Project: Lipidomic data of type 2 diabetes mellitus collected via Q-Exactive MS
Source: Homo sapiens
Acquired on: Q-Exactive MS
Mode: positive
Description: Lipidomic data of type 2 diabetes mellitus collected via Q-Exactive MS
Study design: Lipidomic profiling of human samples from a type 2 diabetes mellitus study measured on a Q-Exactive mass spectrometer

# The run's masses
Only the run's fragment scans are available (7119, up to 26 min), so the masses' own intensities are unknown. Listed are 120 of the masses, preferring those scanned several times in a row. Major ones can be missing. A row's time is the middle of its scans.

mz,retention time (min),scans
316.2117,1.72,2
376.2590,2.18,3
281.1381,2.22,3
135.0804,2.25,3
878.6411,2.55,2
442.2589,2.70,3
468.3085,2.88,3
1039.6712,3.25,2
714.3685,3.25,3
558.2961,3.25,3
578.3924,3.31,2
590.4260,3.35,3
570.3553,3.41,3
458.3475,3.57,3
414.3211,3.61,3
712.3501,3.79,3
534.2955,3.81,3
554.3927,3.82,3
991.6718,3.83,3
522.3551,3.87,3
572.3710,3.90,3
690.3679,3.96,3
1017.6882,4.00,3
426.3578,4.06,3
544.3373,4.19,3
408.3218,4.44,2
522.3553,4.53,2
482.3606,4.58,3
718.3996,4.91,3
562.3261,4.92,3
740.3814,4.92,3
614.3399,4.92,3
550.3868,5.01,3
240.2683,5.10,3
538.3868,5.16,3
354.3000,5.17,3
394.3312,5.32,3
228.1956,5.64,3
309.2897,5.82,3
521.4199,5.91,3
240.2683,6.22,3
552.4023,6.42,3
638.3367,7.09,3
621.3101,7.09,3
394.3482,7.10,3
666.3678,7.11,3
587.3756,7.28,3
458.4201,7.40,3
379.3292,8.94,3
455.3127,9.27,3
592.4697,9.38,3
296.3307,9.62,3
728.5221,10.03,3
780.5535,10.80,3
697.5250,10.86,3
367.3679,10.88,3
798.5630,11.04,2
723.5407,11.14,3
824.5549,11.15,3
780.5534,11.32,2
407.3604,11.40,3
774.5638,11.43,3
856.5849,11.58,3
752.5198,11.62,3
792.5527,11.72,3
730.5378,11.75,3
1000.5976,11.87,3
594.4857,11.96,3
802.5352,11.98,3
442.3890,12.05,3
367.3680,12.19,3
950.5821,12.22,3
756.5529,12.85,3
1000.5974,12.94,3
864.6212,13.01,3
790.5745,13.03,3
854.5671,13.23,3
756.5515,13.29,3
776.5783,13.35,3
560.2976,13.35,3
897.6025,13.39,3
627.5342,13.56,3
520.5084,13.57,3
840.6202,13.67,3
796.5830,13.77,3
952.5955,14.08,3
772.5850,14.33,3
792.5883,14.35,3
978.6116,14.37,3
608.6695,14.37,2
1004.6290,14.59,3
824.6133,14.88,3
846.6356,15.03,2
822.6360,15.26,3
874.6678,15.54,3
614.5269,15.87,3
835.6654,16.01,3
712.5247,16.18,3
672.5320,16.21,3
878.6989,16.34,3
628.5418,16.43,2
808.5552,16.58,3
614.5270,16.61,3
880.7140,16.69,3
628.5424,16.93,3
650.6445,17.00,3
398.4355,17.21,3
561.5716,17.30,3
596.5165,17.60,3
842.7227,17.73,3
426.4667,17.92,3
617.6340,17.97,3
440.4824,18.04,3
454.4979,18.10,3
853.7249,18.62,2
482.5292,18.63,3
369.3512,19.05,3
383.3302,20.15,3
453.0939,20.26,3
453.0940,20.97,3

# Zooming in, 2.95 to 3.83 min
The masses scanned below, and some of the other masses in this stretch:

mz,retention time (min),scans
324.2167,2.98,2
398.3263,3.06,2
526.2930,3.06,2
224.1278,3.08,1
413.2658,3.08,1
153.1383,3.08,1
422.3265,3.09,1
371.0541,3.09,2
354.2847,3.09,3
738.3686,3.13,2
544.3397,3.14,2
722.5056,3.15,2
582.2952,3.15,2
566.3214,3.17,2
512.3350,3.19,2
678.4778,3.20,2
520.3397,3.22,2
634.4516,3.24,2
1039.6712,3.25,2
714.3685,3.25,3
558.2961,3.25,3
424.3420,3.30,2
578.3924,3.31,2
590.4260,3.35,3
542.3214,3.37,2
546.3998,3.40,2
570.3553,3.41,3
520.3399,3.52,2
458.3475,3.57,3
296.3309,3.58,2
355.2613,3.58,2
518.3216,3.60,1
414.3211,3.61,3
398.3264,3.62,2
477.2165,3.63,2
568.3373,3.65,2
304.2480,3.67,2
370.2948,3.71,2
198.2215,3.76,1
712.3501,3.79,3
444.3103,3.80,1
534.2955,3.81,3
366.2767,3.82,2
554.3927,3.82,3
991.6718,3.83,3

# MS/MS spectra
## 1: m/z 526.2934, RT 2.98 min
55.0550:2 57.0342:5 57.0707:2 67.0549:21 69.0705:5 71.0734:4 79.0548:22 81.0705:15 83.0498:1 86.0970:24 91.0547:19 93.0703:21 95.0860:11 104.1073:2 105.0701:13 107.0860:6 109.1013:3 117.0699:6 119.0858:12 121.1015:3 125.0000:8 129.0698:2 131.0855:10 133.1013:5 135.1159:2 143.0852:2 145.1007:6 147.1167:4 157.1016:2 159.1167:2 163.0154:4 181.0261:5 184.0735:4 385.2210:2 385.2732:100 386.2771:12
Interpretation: [M+H]+ of LPE 22:6, C27H44NO7P (rule-based lipid annotation).
Peak formulas, by exact mass:
  181.0261 C5H10O5P+
  147.1167 C11H15+
  145.1007 C11H13+
  133.1013 C10H13+
  131.0855 C10H11+
  119.0858 C9H11+
  117.0699 C9H9+
  107.0860 C8H11+
  105.0701 C8H9+
  95.0860 C7H11+
  93.0703 C7H9+
  91.0547 C7H7+
  81.0705 C6H9+
  79.0548 C6H7+
  69.0705 C5H9+
  67.0549 C5H7+
  57.0342 C3H5O+

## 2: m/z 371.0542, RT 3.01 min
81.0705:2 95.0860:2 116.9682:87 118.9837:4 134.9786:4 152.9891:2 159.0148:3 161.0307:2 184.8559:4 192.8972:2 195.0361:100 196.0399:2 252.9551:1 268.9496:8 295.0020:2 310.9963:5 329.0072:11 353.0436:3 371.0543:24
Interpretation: Reads as metal adduct ion.

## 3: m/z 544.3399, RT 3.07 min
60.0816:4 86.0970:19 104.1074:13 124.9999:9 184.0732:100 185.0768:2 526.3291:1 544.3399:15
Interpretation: Level 3: LPC 20:4 | C28H50NO7P | [M+H]+. Double-bond position and branching are not determined.
Peak formulas, by exact mass:
  544.3399 C28H51NO7P+ precursor
  184.0732 C5H15NO4P+
  124.9999 C2H6O4P+
  104.1074 C5H14NO+
  86.0970 C5H12N+

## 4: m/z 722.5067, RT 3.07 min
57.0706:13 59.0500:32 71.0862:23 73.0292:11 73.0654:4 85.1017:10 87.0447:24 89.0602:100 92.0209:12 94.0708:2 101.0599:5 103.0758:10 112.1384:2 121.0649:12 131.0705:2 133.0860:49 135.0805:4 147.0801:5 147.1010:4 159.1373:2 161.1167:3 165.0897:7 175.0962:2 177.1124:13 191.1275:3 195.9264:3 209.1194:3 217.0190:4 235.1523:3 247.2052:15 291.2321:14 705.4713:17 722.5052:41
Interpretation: Tentatively CCCCCCCCCc1ccc(OCCOCCOCCOCCOCCOCCOCCOCCOCCOCCOCCO)cc1 or a related isomer (C37H68O12, [M+NH4]+). Class: Phenol ethers.
Peak formulas, by exact mass:
  722.5052 C37H72NO12+ precursor
  291.2321 C19H31O2+
  177.1124 C8H17O4+
  147.0801 C10H11O+
  135.0805 C9H11O+
  133.0860 C6H13O3+
  121.0649 C8H9O+
  103.0758 C5H11O2+
  101.0599 C5H9O2+
  89.0602 C4H9O2+
  87.0447 C4H7O2+
  85.1017 C6H13+
  73.0292 C3H5O2+
  71.0862 C5H11+
  59.0500 C3H7O+
  57.0706 C4H9+
Ranked candidates for C37H68O12 [M+NH4]+:
  CCCCCCCCCc1ccc(OCCOCCOCCOCCOCCOCCOCCOCCOCCOCCOCCO)cc1 0.37
  CCCCCCC(C)(C)c1ccc(OCCOCCOCCOCCOCCOCCOCCOCCOCCOCCOCCO)cc1 0.11
  CCC(C)CCC(CC)c1ccc(OCCOCCOCCOCCOCCOCCOCCOCCOCCOCCOCCO)cc1 0.06
  none of these 0.46

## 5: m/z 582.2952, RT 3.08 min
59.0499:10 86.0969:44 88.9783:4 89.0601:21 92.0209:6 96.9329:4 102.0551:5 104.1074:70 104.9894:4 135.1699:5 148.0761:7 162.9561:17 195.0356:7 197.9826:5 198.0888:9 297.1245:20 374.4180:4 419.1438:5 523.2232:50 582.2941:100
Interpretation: Comes out with scan 3, and together they fit one molecule, C28H50NO7P, as [M+H]+ there and [M+K]+ here. That would make the ion C28H50KNO7P+.
Peak formulas, by exact mass:
  582.2941 C28H50KNO7P+ precursor
  523.2232 C25H41KO7P+ loss of C3H9N
  162.9561 C2H5KO4P+
  148.0761 C9H10NO+
  104.1074 C5H14NO+
  102.0551 C4H8NO2+
  86.0969 C5H12N+
  59.0499 C3H7O+

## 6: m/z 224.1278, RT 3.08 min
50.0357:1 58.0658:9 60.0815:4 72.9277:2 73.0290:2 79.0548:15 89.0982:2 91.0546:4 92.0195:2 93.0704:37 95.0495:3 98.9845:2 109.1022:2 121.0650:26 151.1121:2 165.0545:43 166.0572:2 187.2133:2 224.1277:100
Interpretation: The ion is C12H18NO3+.
Peak formulas, by exact mass:
  224.1277 C12H18NO3+ precursor
  165.0545 C9H9O3+ loss of C3H9N
  151.1121 C10H15O+ loss of C2H3NO2
  121.0650 C8H9O+ loss of C4H9NO2
  109.1022 C8H13+ loss of C4H5NO3
  95.0495 C6H7O+ loss of C6H11NO2
  93.0704 C7H9+ loss of C5H9NO3
  91.0546 C7H7+ loss of C5H11NO3
  79.0548 C6H7+ loss of C6H11NO3
  60.0815 C3H10N+ loss of C9H8O3
  58.0658 C3H8N+ loss of C9H10O3
Ranked candidates for C12H18NO3 [M]+:
  tyrosine betaine, C[N+](C)(C)C(Cc1ccc(O)cc1)C(=O)O 0.10
  C[N+](C)(C)CC(OC(=O)O)c1ccccc1 (in silico) 0.05
  none of these 0.85

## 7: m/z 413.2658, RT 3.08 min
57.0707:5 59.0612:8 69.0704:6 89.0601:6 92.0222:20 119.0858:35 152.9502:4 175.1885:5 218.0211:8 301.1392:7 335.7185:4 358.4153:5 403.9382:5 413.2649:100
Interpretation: Best ion formula, uncertain: C24H38NaO4+. A better scan would help confirm this.

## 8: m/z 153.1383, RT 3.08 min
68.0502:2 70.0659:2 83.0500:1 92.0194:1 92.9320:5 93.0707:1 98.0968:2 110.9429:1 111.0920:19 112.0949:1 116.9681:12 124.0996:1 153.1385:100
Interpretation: The ion is C9H17N2+.
Peak formulas, by exact mass:
  153.1385 C9H17N2+ precursor
  111.0920 C6H11N2+ loss of C3H6
  98.0968 C6H12N+ loss of C3H5N
  93.0707 C7H9+ loss of C2H8N2
  70.0659 C4H8N+ loss of C5H9N
  68.0502 C4H6N+ loss of C5H11N

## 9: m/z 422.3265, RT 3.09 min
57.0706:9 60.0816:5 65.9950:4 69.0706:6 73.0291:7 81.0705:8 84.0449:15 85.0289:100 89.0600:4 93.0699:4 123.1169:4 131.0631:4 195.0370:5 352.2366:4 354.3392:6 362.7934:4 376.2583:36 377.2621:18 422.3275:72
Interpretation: Best ion formula, uncertain: C25H44NO4+. Class: Fatty Acyls. A better scan would help confirm this.
Peak formulas, by exact mass:
  422.3275 C25H44NO4+ precursor
  123.1169 C9H15+
  93.0699 C7H9+
  85.0289 C4H5O2+
  84.0449 C4H6NO+
  81.0705 C6H9+
  73.0291 C3H5O2+
  69.0706 C5H9+
  60.0816 C3H10N+
  57.0706 C4H9+

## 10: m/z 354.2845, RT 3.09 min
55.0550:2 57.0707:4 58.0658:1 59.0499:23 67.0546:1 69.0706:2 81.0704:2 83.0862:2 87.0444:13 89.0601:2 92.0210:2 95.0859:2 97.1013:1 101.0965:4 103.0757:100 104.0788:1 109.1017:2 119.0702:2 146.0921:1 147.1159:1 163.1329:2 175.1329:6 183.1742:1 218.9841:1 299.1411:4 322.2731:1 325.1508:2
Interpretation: Likely formula C17H36O6 ([M+NH4]+, ion C17H40NO6+). Class: Organooxygen compounds.
Peak formulas, by exact mass:
  175.1329 C9H19O3+
  103.0757 C5H11O2+
  87.0444 C4H7O2+
  59.0499 C3H7O+
  57.0707 C4H9+
Ranked candidates for C17H36O6 [M+NH4]+:
  CCCCOCCOCCOCOCCOCCOCCCC 0.42
  none of these 0.58

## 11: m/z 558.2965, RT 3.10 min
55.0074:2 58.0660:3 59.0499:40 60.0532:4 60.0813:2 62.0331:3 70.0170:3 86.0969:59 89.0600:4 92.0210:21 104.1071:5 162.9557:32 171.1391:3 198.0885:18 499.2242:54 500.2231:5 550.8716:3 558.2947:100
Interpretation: Best ion formula, uncertain: C26H50KNO7P+. A better scan would help confirm this.
Peak formulas, by exact mass:
  558.2947 C26H50KNO7P+ precursor
  499.2242 C23H41KO7P+ loss of C3H9N
  198.0885 C10H14O4+•
  171.1391 C10H19O2+
  162.9557 C2H5KO4P+
  104.1071 C5H14NO+
  86.0969 C5H12N+
  60.0813 C3H10N+
  59.0499 C3H7O+
  58.0660 C3H8N+

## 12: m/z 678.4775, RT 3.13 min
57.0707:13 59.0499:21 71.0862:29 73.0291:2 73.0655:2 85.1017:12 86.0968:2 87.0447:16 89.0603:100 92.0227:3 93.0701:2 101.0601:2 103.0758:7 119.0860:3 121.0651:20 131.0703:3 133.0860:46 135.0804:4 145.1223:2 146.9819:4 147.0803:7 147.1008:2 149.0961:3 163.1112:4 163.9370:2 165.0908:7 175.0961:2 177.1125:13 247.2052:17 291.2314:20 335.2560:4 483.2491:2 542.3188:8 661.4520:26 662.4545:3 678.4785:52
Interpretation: Likely formula C35H64O11 ([M+NH4]+, ion C35H68NO11+). Class: Phenol ethers.
Peak formulas, by exact mass:
  678.4785 C35H68NO11+ precursor
  661.4520 C35H65O11+ loss of NH3
  177.1125 C8H17O4+
  165.0908 C10H13O2+
  147.0803 C10H11O+
  133.0860 C6H13O3+
  121.0651 C8H9O+
  103.0758 C5H11O2+
  89.0603 C4H9O2+
  87.0447 C4H7O2+
  85.1017 C6H13+
  71.0862 C5H11+
  59.0499 C3H7O+
  57.0707 C4H9+
Ranked candidates for C35H64O11 [M+NH4]+:
  CCCCCCCCCc1ccc(OCCOCCOCCOCCOCCOCCOCCOCCOCCOCCO)cc1 0.29
  CCCCCCC(C)(C)c1ccc(OCCOCCOCCOCCOCCOCCOCCOCCOCCOCCO)cc1 0.14
  CC(C)C(C)CC(C)(C)c1ccc(OCCOCCOCCOCCOCCOCCOCCOCCOCCOCCO)cc1 0.06
  CC(C)CCCCCCc1ccc(OCCOCCOCCOCCOCCOCCOCCOCCOCCOCCO)cc1 0.03
  none of these 0.48

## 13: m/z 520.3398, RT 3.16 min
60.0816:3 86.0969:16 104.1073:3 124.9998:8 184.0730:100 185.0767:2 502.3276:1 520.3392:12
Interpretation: Level 3: LPC 18:2 | C26H50NO7P | [M+H]+. The chain is known only by its carbons and double bonds.
Peak formulas, by exact mass:
  520.3392 C26H51NO7P+ precursor
  184.0730 C5H15NO4P+
  124.9998 C2H6O4P+
  86.0969 C5H12N+

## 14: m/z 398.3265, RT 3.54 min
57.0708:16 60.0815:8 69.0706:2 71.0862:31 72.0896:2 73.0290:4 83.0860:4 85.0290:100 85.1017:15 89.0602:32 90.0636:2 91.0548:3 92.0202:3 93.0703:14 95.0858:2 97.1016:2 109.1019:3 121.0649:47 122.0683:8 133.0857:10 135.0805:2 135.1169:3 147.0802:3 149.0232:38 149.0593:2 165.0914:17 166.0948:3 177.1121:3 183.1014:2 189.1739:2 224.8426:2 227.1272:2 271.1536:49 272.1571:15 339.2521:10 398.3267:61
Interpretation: [M+H]+ of CAR 16:1, C23H43NO4 (rule-based lipid annotation). Double-bond position and branching are not determined.
Peak formulas, by exact mass:
  398.3267 C23H44NO4+ precursor
  165.0914 C10H13O2+
  121.0649 C8H9O+
  93.0703 C7H9+
  85.1017 C6H13+
  85.0290 C4H5O2+
  71.0862 C5H11+
  60.0815 C3H10N+
  57.0708 C4H9+

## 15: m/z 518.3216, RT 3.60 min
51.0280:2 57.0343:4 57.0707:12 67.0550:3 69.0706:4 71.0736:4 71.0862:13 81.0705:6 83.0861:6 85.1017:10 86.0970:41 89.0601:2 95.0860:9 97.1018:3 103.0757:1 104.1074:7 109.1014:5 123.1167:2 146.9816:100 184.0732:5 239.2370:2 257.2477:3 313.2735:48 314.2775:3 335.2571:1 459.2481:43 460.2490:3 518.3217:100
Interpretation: The ion is C24H50NNaO7P+. Class: Glycerophospholipids.
Peak formulas, by exact mass:
  518.3217 C24H50NNaO7P+ precursor
  459.2481 C21H41NaO7P+ loss of C3H9N
  313.2735 C19H37O3+
  146.9816 C2H5NaO4P+
  109.1014 C8H13+
  104.1074 C5H14NO+
  95.0860 C7H11+
  86.0970 C5H12N+
  85.1017 C6H13+
  83.0861 C6H11+
  81.0705 C6H9+
  71.0862 C5H11+
  57.0707 C4H9+

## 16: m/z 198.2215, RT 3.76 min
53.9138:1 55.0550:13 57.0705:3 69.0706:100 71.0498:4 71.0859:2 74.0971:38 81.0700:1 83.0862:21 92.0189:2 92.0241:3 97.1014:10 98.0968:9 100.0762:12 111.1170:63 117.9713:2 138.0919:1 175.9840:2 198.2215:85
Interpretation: The ion is C13H28N+. Class: Organonitrogen compounds.
Peak formulas, by exact mass:
  198.2215 C13H28N+ precursor
  111.1170 C8H15+ loss of C5H13N
  98.0968 C6H12N+ loss of C7H16
  97.1014 C7H13+ loss of C6H15N
  83.0862 C6H11+ loss of C7H17N
  74.0971 C4H12N+ loss of C9H16
  69.0706 C5H9+ loss of C8H19N
  55.0550 C4H7+ loss of C9H21N

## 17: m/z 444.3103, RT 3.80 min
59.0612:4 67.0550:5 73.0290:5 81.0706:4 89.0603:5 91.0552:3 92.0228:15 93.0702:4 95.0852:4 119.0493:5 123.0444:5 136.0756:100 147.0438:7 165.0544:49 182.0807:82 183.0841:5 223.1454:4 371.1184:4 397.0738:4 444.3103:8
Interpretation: [M+H]+ of FA 18:2 amide of tyrosine, C27H41NO4; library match, given at the level the spectrum supports. Belongs to N-acyl amide.
Peak formulas, by exact mass:
  444.3103 C27H42NO4+ precursor
  182.0807 C9H12NO3+
  165.0544 C9H9O3+
  147.0438 C9H7O2+
  136.0756 C8H10NO+
  123.0444 C7H7O2+
  119.0493 C8H7O+
  95.0852 C7H11+
  93.0702 C7H9+
  91.0552 C7H7+
  81.0706 C6H9+

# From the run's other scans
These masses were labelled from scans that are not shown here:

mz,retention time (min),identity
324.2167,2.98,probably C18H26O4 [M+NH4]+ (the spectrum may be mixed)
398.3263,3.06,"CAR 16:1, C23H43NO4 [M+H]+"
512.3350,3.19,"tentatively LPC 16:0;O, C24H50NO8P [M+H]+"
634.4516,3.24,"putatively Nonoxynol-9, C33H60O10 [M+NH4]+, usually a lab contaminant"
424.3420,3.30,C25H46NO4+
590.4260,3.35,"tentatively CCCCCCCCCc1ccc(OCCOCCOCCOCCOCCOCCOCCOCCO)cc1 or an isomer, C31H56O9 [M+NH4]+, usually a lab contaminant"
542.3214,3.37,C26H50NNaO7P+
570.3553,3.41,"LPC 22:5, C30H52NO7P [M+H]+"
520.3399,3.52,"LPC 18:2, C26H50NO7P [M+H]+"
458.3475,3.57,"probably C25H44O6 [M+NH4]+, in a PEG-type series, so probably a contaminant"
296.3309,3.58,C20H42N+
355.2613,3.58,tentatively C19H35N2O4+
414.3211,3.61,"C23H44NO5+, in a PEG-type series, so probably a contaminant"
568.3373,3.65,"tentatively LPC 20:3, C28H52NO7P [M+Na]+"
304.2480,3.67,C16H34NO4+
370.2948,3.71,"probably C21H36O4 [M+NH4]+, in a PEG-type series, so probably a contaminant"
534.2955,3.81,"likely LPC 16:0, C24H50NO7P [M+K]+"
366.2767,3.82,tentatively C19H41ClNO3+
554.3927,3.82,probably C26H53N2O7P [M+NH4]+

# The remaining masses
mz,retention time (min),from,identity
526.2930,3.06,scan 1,"LPE 22:6, C27H44NO7P [M+H]+"
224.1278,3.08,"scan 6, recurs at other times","C12H18NO3+ (perhaps background, or a peak's tail)"
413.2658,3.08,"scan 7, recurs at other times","tentatively C24H38NaO4+ (perhaps background, or a peak's tail)"
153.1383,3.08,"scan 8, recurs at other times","C9H17N2+ (perhaps background, or a peak's tail)"
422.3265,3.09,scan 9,tentatively C25H44NO4+
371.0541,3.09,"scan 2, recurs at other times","probably a metal adduct ion (perhaps background, or a peak's tail)"
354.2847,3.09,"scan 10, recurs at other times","probably C17H36O6 [M+NH4]+ (perhaps background, or a peak's tail)"
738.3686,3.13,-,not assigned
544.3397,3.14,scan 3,"LPC 20:4, C28H50NO7P [M+H]+"
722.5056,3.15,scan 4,"tentatively CCCCCCCCCc1ccc(OCCOCCOCCOCCOCCOCCOCCOCCOCCOCCOCCO)cc1 or an isomer, C37H68O12 [M+NH4]+, usually a lab contaminant"
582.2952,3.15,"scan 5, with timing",probably [M+K]+ of the molecule that gives 544.3397 (LPC 20:4)
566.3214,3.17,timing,probably [M+Na]+ of the molecule that gives 544.3397 (LPC 20:4)
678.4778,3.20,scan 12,"probably C35H64O11 [M+NH4]+, in a PEG-type series, so probably a contaminant"
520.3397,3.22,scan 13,"LPC 18:2, C26H50NO7P [M+H]+"
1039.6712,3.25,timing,probably [2M+H]+ of the molecule that gives 520.3397 (LPC 18:2)
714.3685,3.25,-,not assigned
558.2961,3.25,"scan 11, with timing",probably [M+K]+ of the molecule that gives 520.3397 (LPC 18:2)
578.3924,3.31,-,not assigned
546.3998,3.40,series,"likely an ethoxylated polymer, in a series with steps of C2H4O"
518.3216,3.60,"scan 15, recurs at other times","C24H50NNaO7P+ (perhaps background, or a peak's tail)"
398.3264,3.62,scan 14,"CAR 16:1, C23H43NO4 [M+H]+"
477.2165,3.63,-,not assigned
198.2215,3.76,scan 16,C13H28N+
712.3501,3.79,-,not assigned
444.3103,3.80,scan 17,"putatively FA 18:2 amide of tyrosine, C27H41NO4 [M+H]+"
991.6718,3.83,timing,probably [2M+H]+ of the molecule that gives 534.2955 (likely LPC 16:0)

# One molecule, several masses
- At 3.14 min, 3 masses probably come from one molecule, LPC 20:4 (C28H50NO7P): 544.3397 [M+H]+, 566.3214 [M+Na]+ and 582.2952 [M+K]+.
- At 3.22 min, 3 masses probably come from one molecule, LPC 18:2 (C26H50NO7P): 520.3397 [M+H]+, 558.2961 [M+K]+ and 1039.6712 [2M+H]+.
- At 3.81 min, 2 masses probably come from one molecule, likely LPC 16:0 (C24H50NO7P): 534.2955 [M+K]+ and 991.6718 [2M+H]+.